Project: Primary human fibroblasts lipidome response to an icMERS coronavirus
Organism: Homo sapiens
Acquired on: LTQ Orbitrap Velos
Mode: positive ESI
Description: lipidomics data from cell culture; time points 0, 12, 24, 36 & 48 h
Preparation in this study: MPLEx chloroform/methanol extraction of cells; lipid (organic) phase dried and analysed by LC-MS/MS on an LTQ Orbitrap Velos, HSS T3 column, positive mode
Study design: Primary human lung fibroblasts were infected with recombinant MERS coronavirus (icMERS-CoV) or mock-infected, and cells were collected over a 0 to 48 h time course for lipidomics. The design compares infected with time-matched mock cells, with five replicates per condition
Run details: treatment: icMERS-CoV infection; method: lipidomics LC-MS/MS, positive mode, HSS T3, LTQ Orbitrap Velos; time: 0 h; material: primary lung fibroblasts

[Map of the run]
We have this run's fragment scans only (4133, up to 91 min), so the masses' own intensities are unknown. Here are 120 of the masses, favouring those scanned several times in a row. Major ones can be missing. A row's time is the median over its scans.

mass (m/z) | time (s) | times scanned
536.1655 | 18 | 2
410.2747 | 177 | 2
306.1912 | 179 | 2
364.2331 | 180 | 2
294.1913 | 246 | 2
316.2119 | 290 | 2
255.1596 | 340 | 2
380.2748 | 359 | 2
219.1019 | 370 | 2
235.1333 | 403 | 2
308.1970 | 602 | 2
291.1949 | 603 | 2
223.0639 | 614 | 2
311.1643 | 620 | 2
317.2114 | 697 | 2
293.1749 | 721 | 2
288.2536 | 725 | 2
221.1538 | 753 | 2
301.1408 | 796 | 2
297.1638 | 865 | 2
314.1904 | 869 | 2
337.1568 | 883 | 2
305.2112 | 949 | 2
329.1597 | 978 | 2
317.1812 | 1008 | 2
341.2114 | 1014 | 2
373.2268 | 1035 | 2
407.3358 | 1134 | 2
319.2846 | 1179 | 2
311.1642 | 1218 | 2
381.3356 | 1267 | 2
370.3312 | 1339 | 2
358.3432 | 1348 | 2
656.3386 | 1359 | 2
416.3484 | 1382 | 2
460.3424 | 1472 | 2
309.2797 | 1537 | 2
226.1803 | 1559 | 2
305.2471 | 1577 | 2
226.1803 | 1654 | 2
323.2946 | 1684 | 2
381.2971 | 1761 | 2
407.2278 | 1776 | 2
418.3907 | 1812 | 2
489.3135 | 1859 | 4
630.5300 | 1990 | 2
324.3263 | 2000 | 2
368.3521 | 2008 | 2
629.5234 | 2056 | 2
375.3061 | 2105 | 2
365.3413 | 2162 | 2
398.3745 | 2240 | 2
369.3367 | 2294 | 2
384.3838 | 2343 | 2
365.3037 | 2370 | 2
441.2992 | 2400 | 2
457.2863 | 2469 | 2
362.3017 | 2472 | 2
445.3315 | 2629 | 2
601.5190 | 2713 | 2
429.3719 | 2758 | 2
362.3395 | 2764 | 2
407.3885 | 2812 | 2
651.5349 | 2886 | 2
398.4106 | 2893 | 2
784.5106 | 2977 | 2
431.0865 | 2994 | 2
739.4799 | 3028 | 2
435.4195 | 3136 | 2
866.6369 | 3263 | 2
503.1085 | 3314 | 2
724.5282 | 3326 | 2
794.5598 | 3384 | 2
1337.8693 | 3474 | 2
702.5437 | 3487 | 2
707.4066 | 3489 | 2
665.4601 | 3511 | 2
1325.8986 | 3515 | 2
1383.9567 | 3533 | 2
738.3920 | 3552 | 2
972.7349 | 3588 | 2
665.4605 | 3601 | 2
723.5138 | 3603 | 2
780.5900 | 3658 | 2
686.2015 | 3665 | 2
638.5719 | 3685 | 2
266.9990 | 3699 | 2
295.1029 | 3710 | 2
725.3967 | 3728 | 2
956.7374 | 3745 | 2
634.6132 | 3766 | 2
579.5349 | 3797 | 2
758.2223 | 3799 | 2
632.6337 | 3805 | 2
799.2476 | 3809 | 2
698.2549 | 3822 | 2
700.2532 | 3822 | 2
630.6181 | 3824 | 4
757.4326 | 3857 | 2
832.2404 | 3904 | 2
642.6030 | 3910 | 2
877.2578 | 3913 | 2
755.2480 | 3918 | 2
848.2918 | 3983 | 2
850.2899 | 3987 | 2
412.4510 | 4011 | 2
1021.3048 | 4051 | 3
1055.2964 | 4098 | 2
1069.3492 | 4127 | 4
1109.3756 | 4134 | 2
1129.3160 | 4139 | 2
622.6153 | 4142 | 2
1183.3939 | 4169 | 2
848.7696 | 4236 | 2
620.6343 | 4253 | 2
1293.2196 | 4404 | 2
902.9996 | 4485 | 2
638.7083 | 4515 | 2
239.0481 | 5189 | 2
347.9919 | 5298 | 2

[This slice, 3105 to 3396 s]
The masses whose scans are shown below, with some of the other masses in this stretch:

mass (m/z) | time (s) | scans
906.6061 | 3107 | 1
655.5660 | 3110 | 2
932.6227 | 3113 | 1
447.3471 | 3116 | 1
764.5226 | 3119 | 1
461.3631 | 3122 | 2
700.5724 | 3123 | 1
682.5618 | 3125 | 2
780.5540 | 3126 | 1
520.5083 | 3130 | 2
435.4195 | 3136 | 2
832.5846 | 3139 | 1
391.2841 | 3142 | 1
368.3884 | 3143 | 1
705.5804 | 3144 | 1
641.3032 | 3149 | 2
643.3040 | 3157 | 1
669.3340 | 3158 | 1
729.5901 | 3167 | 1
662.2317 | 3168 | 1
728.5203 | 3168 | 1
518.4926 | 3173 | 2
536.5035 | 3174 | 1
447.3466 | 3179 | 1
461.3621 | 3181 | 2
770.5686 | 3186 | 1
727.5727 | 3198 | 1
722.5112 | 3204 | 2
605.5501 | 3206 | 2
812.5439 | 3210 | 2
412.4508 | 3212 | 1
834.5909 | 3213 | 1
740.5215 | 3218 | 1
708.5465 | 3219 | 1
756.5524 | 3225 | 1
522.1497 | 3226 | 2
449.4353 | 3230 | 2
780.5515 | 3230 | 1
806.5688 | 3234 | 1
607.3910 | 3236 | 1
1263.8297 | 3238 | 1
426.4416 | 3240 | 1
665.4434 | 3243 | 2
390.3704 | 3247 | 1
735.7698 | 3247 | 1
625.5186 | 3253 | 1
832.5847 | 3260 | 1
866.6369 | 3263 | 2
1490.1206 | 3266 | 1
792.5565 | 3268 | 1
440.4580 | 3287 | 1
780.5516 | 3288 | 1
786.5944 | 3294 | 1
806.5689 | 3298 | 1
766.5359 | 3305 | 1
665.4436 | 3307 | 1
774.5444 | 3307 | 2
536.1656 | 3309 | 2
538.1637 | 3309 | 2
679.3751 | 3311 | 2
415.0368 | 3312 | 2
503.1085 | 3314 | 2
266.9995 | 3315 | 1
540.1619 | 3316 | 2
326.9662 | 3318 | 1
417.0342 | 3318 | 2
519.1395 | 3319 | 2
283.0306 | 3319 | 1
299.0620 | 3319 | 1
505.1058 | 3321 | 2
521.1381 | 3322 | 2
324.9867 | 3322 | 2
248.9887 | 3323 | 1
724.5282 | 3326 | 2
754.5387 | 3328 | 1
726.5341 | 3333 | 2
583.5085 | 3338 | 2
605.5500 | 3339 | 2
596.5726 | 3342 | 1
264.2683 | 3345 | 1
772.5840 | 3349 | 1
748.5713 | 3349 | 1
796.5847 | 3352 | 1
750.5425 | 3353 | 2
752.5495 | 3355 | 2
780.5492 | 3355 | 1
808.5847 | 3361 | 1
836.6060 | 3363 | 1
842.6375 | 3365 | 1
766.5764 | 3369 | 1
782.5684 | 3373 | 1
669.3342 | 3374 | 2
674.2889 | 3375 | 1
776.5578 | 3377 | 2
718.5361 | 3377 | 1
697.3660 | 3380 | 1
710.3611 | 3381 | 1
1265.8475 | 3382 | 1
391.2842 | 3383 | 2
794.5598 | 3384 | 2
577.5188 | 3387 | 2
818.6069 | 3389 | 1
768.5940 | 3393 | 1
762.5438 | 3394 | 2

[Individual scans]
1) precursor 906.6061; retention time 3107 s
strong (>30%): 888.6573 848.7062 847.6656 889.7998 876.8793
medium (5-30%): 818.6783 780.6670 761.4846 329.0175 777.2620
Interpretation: Tentative composition C47H89NO13P+. Another ion of the same compound would help confirm this. Much of the strong signal is not assigned to this ion.

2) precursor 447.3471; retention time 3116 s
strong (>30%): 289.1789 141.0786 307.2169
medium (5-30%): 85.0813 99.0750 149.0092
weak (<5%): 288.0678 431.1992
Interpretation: Tentative composition C28H47O4+. This scan alone may not settle the call. Much of the strong signal is not assigned to this ion.

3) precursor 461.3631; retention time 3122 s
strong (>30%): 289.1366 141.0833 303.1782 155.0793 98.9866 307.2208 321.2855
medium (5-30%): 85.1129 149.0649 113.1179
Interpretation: The ion is C29H49O4+. This scan alone may not settle the call. Much of the strong signal is not assigned to this ion.

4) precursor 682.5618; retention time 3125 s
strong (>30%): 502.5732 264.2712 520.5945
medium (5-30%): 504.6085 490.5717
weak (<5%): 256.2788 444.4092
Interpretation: The ion is C40H76NO7+. This scan alone may not settle the call.

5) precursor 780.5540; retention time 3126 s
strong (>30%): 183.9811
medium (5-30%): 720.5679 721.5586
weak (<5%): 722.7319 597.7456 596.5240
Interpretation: Tentative composition C44H79NO8P+.

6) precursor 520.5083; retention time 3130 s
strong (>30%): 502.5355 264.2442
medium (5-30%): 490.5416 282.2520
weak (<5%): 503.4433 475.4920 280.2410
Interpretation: Likely inorganic or metal-containing ion.

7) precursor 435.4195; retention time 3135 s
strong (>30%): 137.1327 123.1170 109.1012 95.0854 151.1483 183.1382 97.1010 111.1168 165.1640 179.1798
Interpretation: The ion is C29H55O2+.

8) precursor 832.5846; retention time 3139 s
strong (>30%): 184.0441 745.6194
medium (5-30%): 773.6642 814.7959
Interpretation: Tentative composition C48H83NO8P+.

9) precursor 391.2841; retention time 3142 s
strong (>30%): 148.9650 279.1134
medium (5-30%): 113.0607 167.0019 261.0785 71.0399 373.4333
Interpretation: Tentative composition C24H39O4+. Much of the strong signal is not assigned to this ion.

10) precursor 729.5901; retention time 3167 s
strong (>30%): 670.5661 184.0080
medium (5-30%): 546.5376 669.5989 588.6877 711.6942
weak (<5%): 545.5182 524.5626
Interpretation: Tentative composition C41H82N2O6P+.

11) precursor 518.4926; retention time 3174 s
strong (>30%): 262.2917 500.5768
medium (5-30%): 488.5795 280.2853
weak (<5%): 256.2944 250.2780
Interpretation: The ion is C34H64NO2+. This scan alone may not settle the call. Much of the strong signal is not assigned to this ion.

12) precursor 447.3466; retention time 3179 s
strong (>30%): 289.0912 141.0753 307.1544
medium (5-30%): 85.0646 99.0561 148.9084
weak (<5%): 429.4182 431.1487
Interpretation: Tentative composition C28H47O4+. This scan alone may not settle the call. Much of the strong signal is not assigned to this ion.

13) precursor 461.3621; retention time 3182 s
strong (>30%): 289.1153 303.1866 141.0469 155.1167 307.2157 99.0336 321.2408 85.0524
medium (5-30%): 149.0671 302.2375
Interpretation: The ion is C29H49O4+. This scan alone may not settle the call. Much of the strong signal is not assigned to this ion.

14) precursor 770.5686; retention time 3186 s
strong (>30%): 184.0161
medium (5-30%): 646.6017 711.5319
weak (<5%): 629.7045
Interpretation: The ion is C43H81NO8P+. Likely class: Glycerophospholipids.

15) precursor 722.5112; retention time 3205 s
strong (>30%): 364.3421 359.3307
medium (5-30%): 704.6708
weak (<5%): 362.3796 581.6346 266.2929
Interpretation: The ion is C41H73NO7P+. This scan alone may not settle the call. Much of the strong signal is not assigned to this ion.

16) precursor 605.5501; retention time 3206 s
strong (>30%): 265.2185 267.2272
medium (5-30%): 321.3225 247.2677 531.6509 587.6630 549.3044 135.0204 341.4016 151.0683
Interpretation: The ion is C39H73O4+. This scan alone may not settle the call.

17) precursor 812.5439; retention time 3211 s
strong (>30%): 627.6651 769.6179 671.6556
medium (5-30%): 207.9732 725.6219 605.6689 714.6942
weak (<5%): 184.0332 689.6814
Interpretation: Tentative composition C44H79NO10P+. Much of the strong signal is not assigned to this ion.

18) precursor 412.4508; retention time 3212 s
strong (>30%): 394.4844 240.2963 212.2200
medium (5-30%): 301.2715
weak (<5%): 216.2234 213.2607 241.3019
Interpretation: The ion is C27H58NO+. This scan alone may not settle the call. Much of the strong signal is not assigned to this ion.

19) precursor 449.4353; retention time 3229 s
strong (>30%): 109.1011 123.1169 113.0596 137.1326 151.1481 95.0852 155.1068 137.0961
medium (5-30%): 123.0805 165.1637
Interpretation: Fragments: 123.1169 C9H15+, 113.0596 C6H9O2+, 109.1011 C8H13+. The ion is best explained as C30H57O2+.

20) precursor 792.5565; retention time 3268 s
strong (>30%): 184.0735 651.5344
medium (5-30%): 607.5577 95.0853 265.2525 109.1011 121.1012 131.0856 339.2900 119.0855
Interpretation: Precursor ion composition C45H79NO8P+; no structure assigned.

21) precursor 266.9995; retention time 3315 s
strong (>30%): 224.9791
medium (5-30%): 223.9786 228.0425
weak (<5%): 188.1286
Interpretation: Likely inorganic or metal-containing ion.

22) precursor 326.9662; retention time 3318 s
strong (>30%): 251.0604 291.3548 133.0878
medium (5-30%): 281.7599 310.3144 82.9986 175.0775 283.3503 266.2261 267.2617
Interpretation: Likely inorganic or metal-containing ion. This scan alone may not settle the call.

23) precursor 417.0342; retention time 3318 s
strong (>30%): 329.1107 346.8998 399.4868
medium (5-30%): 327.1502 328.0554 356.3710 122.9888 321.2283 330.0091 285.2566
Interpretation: Likely inorganic or metal-containing ion. This scan alone may not settle the call.

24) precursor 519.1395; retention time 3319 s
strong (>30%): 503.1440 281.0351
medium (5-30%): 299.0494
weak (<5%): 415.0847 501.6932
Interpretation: Likely siloxane background ion. This scan alone may not settle the call.

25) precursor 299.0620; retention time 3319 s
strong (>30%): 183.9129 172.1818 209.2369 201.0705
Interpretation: Tentative composition C12H16N2O3PS+.

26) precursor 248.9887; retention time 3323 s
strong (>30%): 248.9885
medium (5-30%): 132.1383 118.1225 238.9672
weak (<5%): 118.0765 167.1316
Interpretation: Unknown.

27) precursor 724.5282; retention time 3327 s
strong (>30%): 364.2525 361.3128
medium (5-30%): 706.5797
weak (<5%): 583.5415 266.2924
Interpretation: The ion is C41H75NO7P+. Likely class: Glycerophospholipids. This scan alone may not settle the call.

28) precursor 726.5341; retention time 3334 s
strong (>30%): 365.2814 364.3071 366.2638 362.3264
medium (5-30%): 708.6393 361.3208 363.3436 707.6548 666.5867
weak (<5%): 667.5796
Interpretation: Tentative composition C41H75NO7P+. What was isolated is the M+2 isotope of that ion.

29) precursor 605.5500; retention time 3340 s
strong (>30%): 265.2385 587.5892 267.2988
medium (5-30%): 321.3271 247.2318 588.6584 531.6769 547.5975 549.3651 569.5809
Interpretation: The ion is C39H73O4+. This scan alone may not settle the call. Much of the strong signal is not assigned to this ion.

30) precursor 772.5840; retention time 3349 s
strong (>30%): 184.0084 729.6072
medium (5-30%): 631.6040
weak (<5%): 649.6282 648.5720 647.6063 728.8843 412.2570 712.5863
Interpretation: Tentative composition C43H83NO8P+.

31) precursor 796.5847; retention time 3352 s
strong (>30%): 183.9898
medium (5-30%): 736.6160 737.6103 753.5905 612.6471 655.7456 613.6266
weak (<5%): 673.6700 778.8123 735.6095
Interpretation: Fragment formulas: 613.6266 C43H81O+, 612.6471 C43H82N+. Tentative composition C45H83NO8P+. Much of the strong signal is not assigned to this ion.

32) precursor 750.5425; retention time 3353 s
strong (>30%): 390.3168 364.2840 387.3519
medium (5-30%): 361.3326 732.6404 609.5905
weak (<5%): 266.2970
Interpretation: Tentatively the lipid PE 38:4 (C43H78NO8P, [M+H-H2O]+).

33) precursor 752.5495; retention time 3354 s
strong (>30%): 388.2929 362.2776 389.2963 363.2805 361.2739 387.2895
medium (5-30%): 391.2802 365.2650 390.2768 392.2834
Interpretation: The ion is C43H77NO7P+. Likely class: Glycerophospholipids. What was isolated is the M+2 isotope of that ion.

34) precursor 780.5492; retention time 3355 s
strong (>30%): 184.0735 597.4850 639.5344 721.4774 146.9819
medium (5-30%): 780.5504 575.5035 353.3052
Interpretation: Tentative composition C42H80NNaO8P+. Likely class: Glycerophospholipids.

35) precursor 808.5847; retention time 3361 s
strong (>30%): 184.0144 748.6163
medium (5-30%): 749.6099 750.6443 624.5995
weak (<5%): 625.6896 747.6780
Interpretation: Tentative composition C46H83NO8P+. This scan alone may not settle the call.

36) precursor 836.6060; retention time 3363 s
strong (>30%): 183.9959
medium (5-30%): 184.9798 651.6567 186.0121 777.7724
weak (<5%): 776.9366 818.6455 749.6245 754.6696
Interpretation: Tentative composition C48H85NO8P+. What was isolated is the M+2 isotope of that ion.

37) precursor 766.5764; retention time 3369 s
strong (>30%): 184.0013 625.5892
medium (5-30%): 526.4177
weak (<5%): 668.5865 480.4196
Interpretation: Tentative composition C44H81NO7P+. This scan alone may not settle the call.

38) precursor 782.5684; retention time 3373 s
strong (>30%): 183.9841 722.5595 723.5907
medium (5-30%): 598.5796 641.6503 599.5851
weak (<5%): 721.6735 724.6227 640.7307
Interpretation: Tentative composition C44H81NO8P+. Much of the strong signal is not assigned to this ion.

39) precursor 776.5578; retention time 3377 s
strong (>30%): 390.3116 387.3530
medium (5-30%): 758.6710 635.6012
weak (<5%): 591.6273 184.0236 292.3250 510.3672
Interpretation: The ion is C45H79NO7P+. Likely class: Glycerophospholipids. This scan alone may not settle the call.

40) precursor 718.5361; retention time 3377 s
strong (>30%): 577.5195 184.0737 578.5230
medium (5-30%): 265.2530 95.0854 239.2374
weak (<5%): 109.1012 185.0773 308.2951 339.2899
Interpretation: Assigned product ions: 577.5195 C37H69O4+, 184.0737 C5H15NO4P+. The ion is C39H77NO8P+. Likely class: Glycerophospholipids.

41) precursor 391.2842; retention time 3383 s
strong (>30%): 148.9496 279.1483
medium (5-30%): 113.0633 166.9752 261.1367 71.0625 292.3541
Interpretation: Tentative composition C24H39O4+. This scan alone may not settle the call. Much of the strong signal is not assigned to this ion.

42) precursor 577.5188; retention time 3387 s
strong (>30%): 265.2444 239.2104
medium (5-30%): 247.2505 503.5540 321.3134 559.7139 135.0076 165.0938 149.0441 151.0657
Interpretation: The ion is C37H69O4+. This scan alone may not settle the call. Much of the strong signal is not assigned to this ion.

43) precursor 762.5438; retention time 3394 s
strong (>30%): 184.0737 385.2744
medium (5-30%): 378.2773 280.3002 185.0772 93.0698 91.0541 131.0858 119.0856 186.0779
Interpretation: [M+H]+ of PC O-36:7, C44H76NO7P (rule-based lipid annotation).

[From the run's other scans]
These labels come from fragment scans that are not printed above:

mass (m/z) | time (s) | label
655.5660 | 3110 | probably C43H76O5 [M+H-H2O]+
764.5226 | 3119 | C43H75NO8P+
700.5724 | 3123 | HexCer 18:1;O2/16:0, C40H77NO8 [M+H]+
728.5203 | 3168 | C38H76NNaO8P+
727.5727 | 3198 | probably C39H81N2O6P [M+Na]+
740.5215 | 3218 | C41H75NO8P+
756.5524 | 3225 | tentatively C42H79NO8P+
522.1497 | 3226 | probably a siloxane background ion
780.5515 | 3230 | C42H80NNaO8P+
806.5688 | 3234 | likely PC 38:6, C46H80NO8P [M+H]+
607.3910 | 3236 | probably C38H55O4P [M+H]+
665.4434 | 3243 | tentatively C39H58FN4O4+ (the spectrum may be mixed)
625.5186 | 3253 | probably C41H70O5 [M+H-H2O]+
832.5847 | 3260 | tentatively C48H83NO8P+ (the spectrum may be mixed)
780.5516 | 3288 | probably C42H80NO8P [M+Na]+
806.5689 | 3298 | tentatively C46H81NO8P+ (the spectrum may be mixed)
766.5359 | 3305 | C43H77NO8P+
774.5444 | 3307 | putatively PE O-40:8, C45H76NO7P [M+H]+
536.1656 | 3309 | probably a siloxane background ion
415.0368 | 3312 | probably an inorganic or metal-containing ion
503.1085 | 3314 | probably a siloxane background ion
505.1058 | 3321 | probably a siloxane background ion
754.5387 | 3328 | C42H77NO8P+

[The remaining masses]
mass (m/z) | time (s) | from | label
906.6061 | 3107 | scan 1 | tentatively C47H89NO13P+ (the spectrum may be mixed)
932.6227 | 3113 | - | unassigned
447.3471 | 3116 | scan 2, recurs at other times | tentatively C28H47O4+ (the spectrum may be mixed) (perhaps background, or a peak's tail)
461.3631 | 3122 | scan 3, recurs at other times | probably C29H49O4+ (the spectrum may be mixed) (perhaps background, or a peak's tail)
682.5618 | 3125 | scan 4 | probably C40H76NO7+
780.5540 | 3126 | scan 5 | tentatively C44H79NO8P+
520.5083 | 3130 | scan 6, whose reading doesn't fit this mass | unassigned
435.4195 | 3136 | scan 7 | C29H55O2+
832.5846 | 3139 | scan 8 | tentatively C48H83NO8P+
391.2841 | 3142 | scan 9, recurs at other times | tentatively C24H39O4+ (the spectrum may be mixed) (perhaps background, or a peak's tail)
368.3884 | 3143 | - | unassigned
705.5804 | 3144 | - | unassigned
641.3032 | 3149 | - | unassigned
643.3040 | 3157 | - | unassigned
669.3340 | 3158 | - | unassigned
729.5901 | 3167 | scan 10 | tentatively C41H82N2O6P+
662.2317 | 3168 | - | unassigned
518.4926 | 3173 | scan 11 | probably C34H64NO2+ (the spectrum may be mixed)
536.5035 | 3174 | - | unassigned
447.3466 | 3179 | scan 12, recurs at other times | tentatively C28H47O4+ (the spectrum may be mixed) (perhaps background, or a peak's tail)
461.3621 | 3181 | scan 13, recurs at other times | probably C29H49O4+ (the spectrum may be mixed) (perhaps background, or a peak's tail)
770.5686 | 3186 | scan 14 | C43H81NO8P+
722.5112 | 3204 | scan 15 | probably C41H73NO7P+ (the spectrum may be mixed)
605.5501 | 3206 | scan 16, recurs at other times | probably C39H73O4+ (perhaps background, or a peak's tail)
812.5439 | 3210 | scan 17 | tentatively C44H79NO10P+ (the spectrum may be mixed)
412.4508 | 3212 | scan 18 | probably C27H58NO+ (the spectrum may be mixed)
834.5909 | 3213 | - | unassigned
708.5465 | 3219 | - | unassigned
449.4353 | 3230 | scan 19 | C30H57O2+
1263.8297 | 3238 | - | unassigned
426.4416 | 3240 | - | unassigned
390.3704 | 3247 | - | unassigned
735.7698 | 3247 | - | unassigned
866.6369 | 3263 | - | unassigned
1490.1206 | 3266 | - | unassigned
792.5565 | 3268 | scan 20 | C45H79NO8P+
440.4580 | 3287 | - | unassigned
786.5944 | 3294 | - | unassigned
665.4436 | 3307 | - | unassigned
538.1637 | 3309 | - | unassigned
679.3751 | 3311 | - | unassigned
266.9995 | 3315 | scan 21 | probably an inorganic or metal-containing ion
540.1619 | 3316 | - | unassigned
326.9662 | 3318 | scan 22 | probably an inorganic or metal-containing ion
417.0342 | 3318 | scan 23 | probably an inorganic or metal-containing ion
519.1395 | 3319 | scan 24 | probably a siloxane background ion
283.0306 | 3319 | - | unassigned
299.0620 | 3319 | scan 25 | tentatively C12H16N2O3PS+
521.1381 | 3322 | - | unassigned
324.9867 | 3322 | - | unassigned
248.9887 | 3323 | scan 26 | unassigned
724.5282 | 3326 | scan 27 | probably C41H75NO7P+
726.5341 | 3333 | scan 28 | perhaps an isotope peak of C41H75NO7P+
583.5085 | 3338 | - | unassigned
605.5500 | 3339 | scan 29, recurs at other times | probably C39H73O4+ (the spectrum may be mixed) (perhaps background, or a peak's tail)
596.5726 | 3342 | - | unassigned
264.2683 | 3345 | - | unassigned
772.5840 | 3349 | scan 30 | tentatively C43H83NO8P+
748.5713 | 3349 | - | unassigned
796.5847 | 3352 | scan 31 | tentatively C45H83NO8P+ (the spectrum may be mixed)
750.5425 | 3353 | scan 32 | tentatively PE 38:4, C43H78NO8P [M+H-H2O]+
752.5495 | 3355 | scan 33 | perhaps an isotope peak of C43H77NO7P+
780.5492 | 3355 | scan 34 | tentatively C42H80NNaO8P+
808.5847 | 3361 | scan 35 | tentatively C46H83NO8P+
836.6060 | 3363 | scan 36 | perhaps an isotope peak of C48H85NO8P+
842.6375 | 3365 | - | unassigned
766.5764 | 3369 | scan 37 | tentatively C44H81NO7P+
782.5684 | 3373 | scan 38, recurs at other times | tentatively C44H81NO8P+ (the spectrum may be mixed) (perhaps background, or a peak's tail)
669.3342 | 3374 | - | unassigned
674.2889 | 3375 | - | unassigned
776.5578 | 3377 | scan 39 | probably C45H79NO7P+
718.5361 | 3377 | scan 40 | C39H77NO8P+
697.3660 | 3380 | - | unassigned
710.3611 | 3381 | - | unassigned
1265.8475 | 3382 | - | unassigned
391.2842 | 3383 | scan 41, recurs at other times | tentatively C24H39O4+ (the spectrum may be mixed) (perhaps background, or a peak's tail)
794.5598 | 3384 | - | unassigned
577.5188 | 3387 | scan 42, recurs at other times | probably C37H69O4+ (the spectrum may be mixed) (perhaps background, or a peak's tail)
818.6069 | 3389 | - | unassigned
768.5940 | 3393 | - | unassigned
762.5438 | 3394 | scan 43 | PC O-36:7, C44H76NO7P [M+H]+